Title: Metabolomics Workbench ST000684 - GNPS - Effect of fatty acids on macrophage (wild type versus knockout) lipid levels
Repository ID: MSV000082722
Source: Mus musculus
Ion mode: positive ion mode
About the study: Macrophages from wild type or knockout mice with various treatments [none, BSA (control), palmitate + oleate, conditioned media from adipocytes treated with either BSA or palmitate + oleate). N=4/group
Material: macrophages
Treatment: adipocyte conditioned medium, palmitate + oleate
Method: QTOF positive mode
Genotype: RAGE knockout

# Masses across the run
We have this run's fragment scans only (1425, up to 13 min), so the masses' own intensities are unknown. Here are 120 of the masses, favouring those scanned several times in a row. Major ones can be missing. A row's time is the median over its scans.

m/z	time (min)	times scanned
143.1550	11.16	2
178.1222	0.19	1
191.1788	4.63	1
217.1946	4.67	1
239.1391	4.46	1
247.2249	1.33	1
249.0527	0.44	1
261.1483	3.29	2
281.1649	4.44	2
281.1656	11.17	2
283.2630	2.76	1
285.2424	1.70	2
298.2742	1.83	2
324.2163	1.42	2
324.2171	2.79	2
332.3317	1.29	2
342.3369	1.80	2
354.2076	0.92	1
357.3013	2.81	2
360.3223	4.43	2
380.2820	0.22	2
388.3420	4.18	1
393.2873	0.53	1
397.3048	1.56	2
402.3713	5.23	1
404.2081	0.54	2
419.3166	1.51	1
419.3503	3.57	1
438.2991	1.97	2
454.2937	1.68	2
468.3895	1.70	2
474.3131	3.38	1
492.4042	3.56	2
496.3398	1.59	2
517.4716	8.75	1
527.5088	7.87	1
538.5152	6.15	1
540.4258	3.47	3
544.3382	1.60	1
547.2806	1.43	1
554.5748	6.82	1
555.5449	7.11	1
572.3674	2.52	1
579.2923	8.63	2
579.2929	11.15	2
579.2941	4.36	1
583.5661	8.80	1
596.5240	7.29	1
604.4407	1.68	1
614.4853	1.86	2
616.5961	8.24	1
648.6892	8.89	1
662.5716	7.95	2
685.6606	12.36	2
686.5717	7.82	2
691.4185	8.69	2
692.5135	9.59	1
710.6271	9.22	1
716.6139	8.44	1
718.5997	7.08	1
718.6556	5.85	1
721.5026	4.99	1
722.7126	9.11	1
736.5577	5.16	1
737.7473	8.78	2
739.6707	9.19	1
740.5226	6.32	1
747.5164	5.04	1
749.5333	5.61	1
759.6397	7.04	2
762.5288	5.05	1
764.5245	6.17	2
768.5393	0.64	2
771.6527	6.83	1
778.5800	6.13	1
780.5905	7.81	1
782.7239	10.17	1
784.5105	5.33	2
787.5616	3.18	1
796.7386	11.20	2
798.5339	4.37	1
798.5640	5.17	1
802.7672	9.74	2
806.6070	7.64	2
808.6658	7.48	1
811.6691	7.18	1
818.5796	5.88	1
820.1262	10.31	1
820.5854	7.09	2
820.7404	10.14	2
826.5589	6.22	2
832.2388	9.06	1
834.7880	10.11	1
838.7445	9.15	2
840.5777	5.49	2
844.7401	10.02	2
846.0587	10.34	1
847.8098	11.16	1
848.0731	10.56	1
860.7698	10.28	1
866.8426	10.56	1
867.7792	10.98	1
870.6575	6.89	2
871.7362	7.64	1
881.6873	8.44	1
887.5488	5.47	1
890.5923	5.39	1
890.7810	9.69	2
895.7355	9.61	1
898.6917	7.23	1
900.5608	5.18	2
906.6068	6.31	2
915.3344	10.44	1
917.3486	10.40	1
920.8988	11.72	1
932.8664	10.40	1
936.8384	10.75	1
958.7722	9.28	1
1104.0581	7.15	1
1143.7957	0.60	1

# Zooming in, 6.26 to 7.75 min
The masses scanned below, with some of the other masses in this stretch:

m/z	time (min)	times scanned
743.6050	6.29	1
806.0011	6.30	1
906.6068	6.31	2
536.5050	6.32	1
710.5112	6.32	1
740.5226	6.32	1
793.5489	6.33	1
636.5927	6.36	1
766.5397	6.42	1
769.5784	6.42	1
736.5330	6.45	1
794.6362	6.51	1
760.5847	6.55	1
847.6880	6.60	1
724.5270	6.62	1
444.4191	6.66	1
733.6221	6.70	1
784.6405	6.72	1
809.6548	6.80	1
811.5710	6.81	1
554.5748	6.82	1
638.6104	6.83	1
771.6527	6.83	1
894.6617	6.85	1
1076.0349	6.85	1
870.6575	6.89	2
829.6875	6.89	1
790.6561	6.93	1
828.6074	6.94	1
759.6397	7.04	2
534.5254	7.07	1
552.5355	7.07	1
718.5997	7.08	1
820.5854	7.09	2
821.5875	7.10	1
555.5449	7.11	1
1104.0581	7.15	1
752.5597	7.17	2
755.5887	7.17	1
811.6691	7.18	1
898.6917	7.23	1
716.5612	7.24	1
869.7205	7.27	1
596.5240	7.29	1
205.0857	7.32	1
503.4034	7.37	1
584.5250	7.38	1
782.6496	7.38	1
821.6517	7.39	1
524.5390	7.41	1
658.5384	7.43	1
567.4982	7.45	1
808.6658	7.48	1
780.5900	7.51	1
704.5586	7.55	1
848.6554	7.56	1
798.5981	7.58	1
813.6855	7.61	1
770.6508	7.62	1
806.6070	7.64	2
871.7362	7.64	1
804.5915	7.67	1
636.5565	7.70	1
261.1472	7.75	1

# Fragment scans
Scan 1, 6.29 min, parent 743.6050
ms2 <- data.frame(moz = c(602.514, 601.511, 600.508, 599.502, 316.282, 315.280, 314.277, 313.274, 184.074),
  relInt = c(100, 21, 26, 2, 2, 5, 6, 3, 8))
Likely the lipid SM 37:2;O2 (C42H83N2O6P, [M+H]+). This scan alone may not settle the call.
Annotated peaks: 184.074 = C5H15NO4P+

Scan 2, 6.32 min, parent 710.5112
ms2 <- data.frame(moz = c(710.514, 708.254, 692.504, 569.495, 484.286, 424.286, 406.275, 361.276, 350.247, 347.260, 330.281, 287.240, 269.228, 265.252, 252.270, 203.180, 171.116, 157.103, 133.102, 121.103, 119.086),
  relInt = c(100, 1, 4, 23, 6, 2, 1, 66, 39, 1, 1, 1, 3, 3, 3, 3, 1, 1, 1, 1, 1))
Tentative composition C40H73NO7P+.
Annotated peaks: 710.514 = precursor; 692.504 = C40H71NO6P+; 569.495 = C38H65O3+; 350.247 = C24H32NO+; 269.228 = C20H29+; 265.252 = C18H33O+; 252.270 = C17H34N+; 203.180 = C15H23+

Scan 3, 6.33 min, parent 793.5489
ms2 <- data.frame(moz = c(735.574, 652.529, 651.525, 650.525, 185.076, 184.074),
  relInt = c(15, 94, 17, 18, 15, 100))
Tentative composition C44H78N2O8P+. This ion alone may not settle the call.

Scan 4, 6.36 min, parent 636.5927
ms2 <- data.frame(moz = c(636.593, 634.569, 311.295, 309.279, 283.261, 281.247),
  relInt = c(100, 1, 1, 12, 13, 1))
Likely formula C40H78NO4 ([M]+, ion C40H78NO4+).

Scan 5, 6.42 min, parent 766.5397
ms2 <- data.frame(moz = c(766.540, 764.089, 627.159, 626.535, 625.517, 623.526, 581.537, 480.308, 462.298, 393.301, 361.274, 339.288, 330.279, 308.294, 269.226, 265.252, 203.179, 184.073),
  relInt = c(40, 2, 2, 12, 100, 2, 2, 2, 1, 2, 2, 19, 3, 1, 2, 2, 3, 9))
The ion is C43H77NO8P+.

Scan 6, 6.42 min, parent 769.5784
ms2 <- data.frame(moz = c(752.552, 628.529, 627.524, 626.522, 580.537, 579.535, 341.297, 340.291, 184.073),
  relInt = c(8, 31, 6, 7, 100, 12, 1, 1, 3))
Tentative composition C40H83NO10P+. What was isolated is the M+1 isotope of that ion.

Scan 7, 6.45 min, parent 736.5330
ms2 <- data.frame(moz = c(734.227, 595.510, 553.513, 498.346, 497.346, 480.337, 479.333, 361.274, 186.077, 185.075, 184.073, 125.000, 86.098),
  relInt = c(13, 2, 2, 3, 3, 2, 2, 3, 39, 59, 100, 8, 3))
Likely formula C42H74NO7P ([M+H]+, ion C42H75NO7P+).

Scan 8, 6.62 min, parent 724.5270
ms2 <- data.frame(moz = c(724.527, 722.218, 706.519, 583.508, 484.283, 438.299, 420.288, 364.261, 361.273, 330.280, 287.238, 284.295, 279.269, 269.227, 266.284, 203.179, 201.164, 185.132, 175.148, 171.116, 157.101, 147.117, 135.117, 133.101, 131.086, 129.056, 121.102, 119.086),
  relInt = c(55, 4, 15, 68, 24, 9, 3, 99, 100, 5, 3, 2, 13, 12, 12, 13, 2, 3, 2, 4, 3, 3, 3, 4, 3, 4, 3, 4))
Tentatively the lipid PE O-36:5 (C41H74NO7P, [M+H]+).
Annotated peaks: 724.527 = precursor; 706.519 = C41H73NO6P+; 583.508 = C39H67O3+; 484.283 = C25H43NO6P+; 438.299 = C21H45NO6P+; 364.261 = C18H39NO4P+; 361.273 = C23H37O3+; 330.280 = C22H36NO+; 279.269 = C19H35O+; 269.227 = C20H29+; 266.284 = C18H36N+; 203.179 = C15H23+; 119.086 = C9H11+

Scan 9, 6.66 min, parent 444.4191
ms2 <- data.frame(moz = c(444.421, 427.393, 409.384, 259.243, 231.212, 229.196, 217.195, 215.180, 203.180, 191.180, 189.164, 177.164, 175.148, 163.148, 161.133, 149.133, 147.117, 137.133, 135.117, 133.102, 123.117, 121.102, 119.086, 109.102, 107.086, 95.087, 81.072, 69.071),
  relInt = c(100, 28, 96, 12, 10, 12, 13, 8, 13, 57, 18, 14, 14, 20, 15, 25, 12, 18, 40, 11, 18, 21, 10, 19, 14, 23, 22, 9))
Likely formula C30H50O ([M+NH4]+, ion C30H54NO+). Likely class: Prenol lipids.
Annotated peaks: 444.421 = precursor; 427.393 = C30H51O+; 409.384 = C30H49+; 259.243 = C19H31+; 231.212 = C17H27+; 217.195 = C16H25+; 215.180 = C16H23+; 203.180 = C15H23+; 191.180 = C14H23+; 189.164 = C14H21+; 177.164 = C13H21+; 175.148 = C13H19+; 163.148 = C12H19+; 161.133 = C12H17+; 149.133 = C11H17+; 147.117 = C11H15+; 137.133 = C10H17+; 135.117 = C10H15+; 133.102 = C10H13+; 123.117 = C9H15+; 121.102 = C9H13+; 119.086 = C9H11+; 109.102 = C8H13+; 107.086 = C8H11+

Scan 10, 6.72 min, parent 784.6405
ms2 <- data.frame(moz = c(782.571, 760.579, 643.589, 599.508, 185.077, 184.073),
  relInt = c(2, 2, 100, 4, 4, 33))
Tentatively the lipid SM 40:3;O2 (C45H87N2O6P, [M+H]+). What was isolated is the M+1 isotope of that ion.

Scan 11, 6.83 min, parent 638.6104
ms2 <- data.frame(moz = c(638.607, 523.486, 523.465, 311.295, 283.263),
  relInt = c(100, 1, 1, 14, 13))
Tentative composition C40H80NO4+. Likely class: Fatty Acyls.
Annotated peaks: 638.607 = precursor; 311.295 = C20H39O2+; 283.263 = C18H35O2+

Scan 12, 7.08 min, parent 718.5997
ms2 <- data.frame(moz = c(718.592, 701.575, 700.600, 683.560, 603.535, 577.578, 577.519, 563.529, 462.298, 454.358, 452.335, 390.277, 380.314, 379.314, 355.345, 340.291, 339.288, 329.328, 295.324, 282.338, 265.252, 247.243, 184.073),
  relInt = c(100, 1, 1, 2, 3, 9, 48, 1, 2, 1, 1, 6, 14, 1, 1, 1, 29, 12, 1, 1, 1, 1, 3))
Tentative formulas, best first: C44H80NO6+, score 0.70. Assuming C44H80NO6+: fragments: 683.560 C44H75O5+, 603.535 C39H71O4+, 577.519 C37H69O4+, 380.314 C23H42NO3+, 339.288 C21H39O3+.

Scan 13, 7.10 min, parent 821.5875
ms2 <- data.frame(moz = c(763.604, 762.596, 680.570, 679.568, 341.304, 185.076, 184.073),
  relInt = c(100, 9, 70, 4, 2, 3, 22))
Tentative composition C47H83NO8P+. What was isolated is the M+1 isotope of that ion.

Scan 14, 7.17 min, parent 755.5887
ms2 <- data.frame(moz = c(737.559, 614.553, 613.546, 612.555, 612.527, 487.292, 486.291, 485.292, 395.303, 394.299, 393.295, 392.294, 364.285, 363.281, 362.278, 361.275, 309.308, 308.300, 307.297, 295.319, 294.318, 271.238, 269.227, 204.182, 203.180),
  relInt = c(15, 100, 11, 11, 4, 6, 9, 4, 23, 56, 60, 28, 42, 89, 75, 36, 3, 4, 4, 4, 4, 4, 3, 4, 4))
Tentative formulas, best first: C41H79N4O8+, score 0.12.

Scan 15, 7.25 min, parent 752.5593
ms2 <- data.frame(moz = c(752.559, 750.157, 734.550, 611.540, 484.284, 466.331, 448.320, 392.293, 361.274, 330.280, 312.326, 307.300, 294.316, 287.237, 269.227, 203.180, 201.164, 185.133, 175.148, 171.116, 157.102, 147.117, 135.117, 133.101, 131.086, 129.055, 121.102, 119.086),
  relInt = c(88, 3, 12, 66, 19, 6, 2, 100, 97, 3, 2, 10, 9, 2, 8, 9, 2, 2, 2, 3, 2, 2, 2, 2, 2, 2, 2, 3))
The ion is C43H79NO7P+. Likely class: Glycerophospholipids.
Annotated peaks: 752.559 = precursor; 734.550 = C43H77NO6P+; 611.540 = C41H71O3+; 484.284 = C25H43NO6P+; 466.331 = C23H49NO6P+; 392.293 = C20H43NO4P+; 361.274 = C23H37O3+; 307.300 = C21H39O+; 294.316 = C20H40N+; 269.227 = C20H29+; 203.180 = C15H23+

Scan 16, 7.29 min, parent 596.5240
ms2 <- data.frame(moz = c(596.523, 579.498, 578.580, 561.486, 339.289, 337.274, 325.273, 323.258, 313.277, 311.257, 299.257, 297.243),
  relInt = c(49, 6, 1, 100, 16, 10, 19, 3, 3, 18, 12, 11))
Likely formula C36H66O5 ([M+NH4]+, ion C36H70NO5+). Likely class: Glycerolipids.
Annotated peaks: 596.523 = precursor; 579.498 = C36H67O5+; 561.486 = C36H65O4+; 339.289 = C21H39O3+; 337.274 = C21H37O3+; 325.273 = C20H37O3+; 311.257 = C19H35O3+; 299.257 = C18H35O3+; 297.243 = C18H33O3+

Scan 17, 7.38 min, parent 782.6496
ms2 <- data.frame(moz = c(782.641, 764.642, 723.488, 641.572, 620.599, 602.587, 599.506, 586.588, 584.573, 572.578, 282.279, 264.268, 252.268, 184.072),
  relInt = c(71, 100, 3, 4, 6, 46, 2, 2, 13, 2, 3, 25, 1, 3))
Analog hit: HexCer 35:1;O2 | [M+H]+ | delta +68.0626 | +C5H8. Ion C46H88NO8+, neutral C46H87NO8. The scaffold is a hypothesis.
Annotated peaks: 602.587 = C40H76NO2+; 572.578 = C39H74NO+; 282.279 = C18H36NO+; 264.268 = C18H34N+; 252.268 = C17H34N+

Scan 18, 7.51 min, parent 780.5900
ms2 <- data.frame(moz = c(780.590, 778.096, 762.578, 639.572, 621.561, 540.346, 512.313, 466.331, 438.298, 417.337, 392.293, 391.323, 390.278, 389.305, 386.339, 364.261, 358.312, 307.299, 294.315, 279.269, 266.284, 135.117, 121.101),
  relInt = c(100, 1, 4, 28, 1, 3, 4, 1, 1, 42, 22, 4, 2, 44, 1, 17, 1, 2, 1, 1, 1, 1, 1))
Likely formula C45H82NO7P ([M+H]+, ion C45H83NO7P+). Likely class: Glycerophospholipids.
Annotated peaks: 780.590 = precursor; 762.578 = C45H81NO6P+; 639.572 = C43H75O3+; 540.346 = C29H51NO6P+; 512.313 = C27H47NO6P+; 417.337 = C27H45O3+; 392.293 = C20H43NO4P+; 391.323 = C25H43O3+; 389.305 = C25H41O3+; 364.261 = C18H39NO4P+

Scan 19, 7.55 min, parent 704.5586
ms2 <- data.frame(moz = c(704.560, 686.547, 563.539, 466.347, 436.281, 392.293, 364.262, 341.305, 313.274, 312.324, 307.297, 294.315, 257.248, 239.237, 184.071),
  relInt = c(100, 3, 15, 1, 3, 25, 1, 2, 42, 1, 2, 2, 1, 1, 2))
The ion is C39H79NO7P+. Likely class: Glycerophospholipids.
Annotated peaks: 704.560 = precursor; 686.547 = C39H77NO6P+; 563.539 = C37H71O3+; 436.281 = C21H43NO6P+; 392.293 = C20H43NO4P+; 341.305 = C21H41O3+; 313.274 = C19H37O3+

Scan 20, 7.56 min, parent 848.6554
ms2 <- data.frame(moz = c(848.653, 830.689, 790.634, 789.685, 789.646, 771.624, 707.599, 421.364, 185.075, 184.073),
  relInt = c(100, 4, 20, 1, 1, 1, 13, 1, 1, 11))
ether phosphatidylcholine; PC O-42:6; C50H90NO7P; [M+H]+. Sum composition; the individual chains are not resolved.
Annotated peaks: 848.653 = precursor; 771.624 = C45H88O7P+; 707.599 = C47H79O4+; 184.073 = C5H15NO4P+

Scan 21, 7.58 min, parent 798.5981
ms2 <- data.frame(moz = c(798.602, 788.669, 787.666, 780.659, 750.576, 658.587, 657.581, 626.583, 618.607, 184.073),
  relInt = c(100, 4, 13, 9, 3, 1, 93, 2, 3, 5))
Fragments are those of a phosphatidylethanolamine. Mass fits PE 40:3, C45H84NO8P, as [M+H]+. Only the total of carbons and double bonds is known.
Annotated peaks: 798.602 = precursor; 657.581 = C43H77O4+

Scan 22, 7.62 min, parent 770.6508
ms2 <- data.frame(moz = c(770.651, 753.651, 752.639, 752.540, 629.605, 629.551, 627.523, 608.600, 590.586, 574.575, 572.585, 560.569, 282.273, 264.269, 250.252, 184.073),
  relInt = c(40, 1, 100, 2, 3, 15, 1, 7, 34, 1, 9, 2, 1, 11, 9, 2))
Likely formula C45H87NO8 ([M+H]+, ion C45H88NO8+).
Annotated peaks: 770.651 = precursor; 752.639 = C45H86NO7+; 608.600 = C39H78NO3+; 590.586 = C39H76NO2+; 264.269 = C18H34N+; 250.252 = C17H32N+

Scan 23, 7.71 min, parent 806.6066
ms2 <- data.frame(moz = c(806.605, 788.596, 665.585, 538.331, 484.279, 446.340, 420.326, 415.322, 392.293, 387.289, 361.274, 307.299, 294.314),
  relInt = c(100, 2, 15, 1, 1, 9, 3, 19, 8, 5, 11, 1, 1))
Likely formula C47H84NO7P ([M+H]+, ion C47H85NO7P+). Likely class: Glycerophospholipids.
Annotated peaks: 806.605 = precursor; 788.596 = C47H83NO6P+; 538.331 = C29H49NO6P+; 446.340 = C24H49NO4P+; 415.322 = C27H43O3+; 387.289 = C25H39O3+; 361.274 = C23H37O3+

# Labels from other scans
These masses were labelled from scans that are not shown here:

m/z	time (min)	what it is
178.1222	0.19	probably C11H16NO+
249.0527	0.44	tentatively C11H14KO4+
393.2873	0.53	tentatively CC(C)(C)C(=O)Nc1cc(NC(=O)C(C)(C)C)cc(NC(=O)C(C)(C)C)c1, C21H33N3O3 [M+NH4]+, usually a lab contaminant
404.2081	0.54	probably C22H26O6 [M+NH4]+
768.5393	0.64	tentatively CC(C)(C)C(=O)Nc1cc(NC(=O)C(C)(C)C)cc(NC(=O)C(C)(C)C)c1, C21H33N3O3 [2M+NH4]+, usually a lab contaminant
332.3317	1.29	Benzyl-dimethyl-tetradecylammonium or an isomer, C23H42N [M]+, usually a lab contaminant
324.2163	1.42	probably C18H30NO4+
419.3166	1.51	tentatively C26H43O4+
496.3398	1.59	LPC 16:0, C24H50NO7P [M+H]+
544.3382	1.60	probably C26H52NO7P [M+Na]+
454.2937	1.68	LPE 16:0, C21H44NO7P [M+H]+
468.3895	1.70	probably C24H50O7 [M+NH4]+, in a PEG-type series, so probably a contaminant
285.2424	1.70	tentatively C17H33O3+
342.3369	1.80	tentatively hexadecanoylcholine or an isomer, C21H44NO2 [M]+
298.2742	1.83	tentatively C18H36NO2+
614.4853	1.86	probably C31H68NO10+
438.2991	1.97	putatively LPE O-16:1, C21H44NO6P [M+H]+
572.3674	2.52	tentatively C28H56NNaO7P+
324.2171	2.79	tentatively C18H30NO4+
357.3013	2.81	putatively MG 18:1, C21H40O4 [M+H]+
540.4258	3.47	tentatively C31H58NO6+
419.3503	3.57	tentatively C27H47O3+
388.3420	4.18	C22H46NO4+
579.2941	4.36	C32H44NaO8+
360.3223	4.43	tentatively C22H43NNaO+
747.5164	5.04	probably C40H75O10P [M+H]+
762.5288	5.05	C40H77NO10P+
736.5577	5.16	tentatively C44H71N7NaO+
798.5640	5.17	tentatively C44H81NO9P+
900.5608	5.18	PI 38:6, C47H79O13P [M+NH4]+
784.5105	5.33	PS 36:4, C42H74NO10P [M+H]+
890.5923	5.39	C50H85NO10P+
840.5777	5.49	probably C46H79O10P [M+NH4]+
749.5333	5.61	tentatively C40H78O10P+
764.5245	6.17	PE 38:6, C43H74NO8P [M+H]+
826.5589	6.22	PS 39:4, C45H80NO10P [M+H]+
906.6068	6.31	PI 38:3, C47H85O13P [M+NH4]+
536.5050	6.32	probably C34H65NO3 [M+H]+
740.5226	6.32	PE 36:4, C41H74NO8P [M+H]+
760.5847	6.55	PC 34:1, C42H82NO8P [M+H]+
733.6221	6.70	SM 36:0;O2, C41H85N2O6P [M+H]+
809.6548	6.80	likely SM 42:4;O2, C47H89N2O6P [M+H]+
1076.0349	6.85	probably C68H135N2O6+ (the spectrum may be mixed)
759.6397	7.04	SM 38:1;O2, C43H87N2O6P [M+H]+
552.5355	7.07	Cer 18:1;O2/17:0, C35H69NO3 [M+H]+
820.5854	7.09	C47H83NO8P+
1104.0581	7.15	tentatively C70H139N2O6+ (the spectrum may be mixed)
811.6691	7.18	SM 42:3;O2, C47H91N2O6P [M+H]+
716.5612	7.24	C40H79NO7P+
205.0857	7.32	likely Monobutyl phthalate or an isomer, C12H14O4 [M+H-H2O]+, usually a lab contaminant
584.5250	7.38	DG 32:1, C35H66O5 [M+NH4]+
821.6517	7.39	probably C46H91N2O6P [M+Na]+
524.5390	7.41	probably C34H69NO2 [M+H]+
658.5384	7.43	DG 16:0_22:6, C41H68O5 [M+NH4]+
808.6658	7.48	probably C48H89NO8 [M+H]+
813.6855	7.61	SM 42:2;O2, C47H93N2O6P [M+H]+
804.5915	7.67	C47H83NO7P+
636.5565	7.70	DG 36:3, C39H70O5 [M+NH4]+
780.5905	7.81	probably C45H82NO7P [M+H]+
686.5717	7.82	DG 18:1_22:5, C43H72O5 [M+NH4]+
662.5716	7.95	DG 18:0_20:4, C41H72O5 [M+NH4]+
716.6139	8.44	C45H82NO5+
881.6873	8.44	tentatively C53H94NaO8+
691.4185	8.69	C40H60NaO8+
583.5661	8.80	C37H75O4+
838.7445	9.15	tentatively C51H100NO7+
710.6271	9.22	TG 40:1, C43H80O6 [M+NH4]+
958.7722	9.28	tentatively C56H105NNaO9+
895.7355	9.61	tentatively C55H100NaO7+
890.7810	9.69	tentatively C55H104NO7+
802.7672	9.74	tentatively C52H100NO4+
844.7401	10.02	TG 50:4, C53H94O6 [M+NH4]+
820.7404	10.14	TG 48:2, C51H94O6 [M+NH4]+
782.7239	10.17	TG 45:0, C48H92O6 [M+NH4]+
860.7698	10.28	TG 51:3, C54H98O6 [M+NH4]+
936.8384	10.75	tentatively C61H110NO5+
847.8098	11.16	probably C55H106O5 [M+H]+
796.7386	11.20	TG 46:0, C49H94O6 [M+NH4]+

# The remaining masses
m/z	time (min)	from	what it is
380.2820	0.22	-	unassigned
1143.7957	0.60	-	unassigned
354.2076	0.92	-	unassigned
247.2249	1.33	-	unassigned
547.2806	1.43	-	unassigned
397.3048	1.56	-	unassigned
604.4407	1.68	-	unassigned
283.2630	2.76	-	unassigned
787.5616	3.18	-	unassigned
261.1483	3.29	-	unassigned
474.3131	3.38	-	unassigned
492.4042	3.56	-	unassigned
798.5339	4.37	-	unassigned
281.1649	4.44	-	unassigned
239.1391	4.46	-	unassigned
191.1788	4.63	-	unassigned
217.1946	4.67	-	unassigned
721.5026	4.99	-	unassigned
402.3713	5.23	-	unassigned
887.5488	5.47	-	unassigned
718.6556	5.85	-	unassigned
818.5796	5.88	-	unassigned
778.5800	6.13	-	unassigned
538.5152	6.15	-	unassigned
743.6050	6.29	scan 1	likely SM 37:2;O2, C42H83N2O6P [M+H]+
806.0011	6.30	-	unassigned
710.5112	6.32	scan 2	tentatively C40H73NO7P+
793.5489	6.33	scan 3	tentatively C44H78N2O8P+
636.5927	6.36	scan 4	probably C40H78NO4 [M]+
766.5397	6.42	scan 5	probably C43H77NO8P+
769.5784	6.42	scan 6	perhaps an isotope peak of C40H83NO10P+
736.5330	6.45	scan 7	probably C42H74NO7P [M+H]+
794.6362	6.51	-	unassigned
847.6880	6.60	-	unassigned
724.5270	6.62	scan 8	tentatively PE O-36:5, C41H74NO7P [M+H]+
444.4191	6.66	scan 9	probably C30H50O [M+NH4]+
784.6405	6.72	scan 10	perhaps an isotope peak of C45H88N2O6P+
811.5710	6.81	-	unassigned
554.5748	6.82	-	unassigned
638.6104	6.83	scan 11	tentatively C40H80NO4+
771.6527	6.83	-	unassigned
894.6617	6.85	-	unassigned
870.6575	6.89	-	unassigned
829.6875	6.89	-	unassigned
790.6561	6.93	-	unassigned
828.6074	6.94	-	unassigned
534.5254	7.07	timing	probably [M+H-H2O]+ of the molecule that gives 552.5355 (Cer 18:1;O2/17:0)
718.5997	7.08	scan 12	unassigned
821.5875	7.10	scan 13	perhaps an isotope peak of C47H83NO8P+
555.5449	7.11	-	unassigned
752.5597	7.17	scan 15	C43H79NO7P+
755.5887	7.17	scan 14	unassigned
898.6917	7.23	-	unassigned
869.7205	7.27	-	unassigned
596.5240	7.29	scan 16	probably C36H66O5 [M+NH4]+
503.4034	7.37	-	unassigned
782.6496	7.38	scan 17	probably C46H87NO8 [M+H]+
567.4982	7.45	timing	probably [M+H]+ of the molecule that gives 584.5250 (DG 32:1)
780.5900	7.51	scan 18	probably C45H82NO7P [M+H]+
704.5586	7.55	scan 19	C39H79NO7P+
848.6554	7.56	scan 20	PC O-42:6, C50H90NO7P [M+H]+
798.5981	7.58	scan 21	PE 40:3, C45H84NO8P [M+H]+
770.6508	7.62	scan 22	probably C45H87NO8 [M+H]+
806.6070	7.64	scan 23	probably C47H84NO7P [M+H]+
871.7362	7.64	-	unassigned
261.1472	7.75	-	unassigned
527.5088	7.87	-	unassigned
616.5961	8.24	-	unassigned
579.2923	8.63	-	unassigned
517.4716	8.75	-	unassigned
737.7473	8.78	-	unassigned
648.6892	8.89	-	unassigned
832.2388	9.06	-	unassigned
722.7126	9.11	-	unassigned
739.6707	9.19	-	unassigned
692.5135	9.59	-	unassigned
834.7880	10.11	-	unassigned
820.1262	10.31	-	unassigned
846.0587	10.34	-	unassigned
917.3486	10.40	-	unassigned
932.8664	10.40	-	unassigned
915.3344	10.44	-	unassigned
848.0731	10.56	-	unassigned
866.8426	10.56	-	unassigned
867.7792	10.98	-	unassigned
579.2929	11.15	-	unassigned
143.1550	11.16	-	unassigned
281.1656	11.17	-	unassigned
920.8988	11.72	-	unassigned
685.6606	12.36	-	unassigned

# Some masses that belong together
- At 7.07 min, 2 masses probably come from one molecule, Cer 18:1;O2/17:0 (C35H69NO3): 552.5355 [M+H]+ and 534.5254 [M+H-H2O]+.
- At 7.38 min, 2 masses probably come from one molecule, DG 32:1 (C35H66O5): 584.5250 [M+NH4]+ and 567.4982 [M+H]+.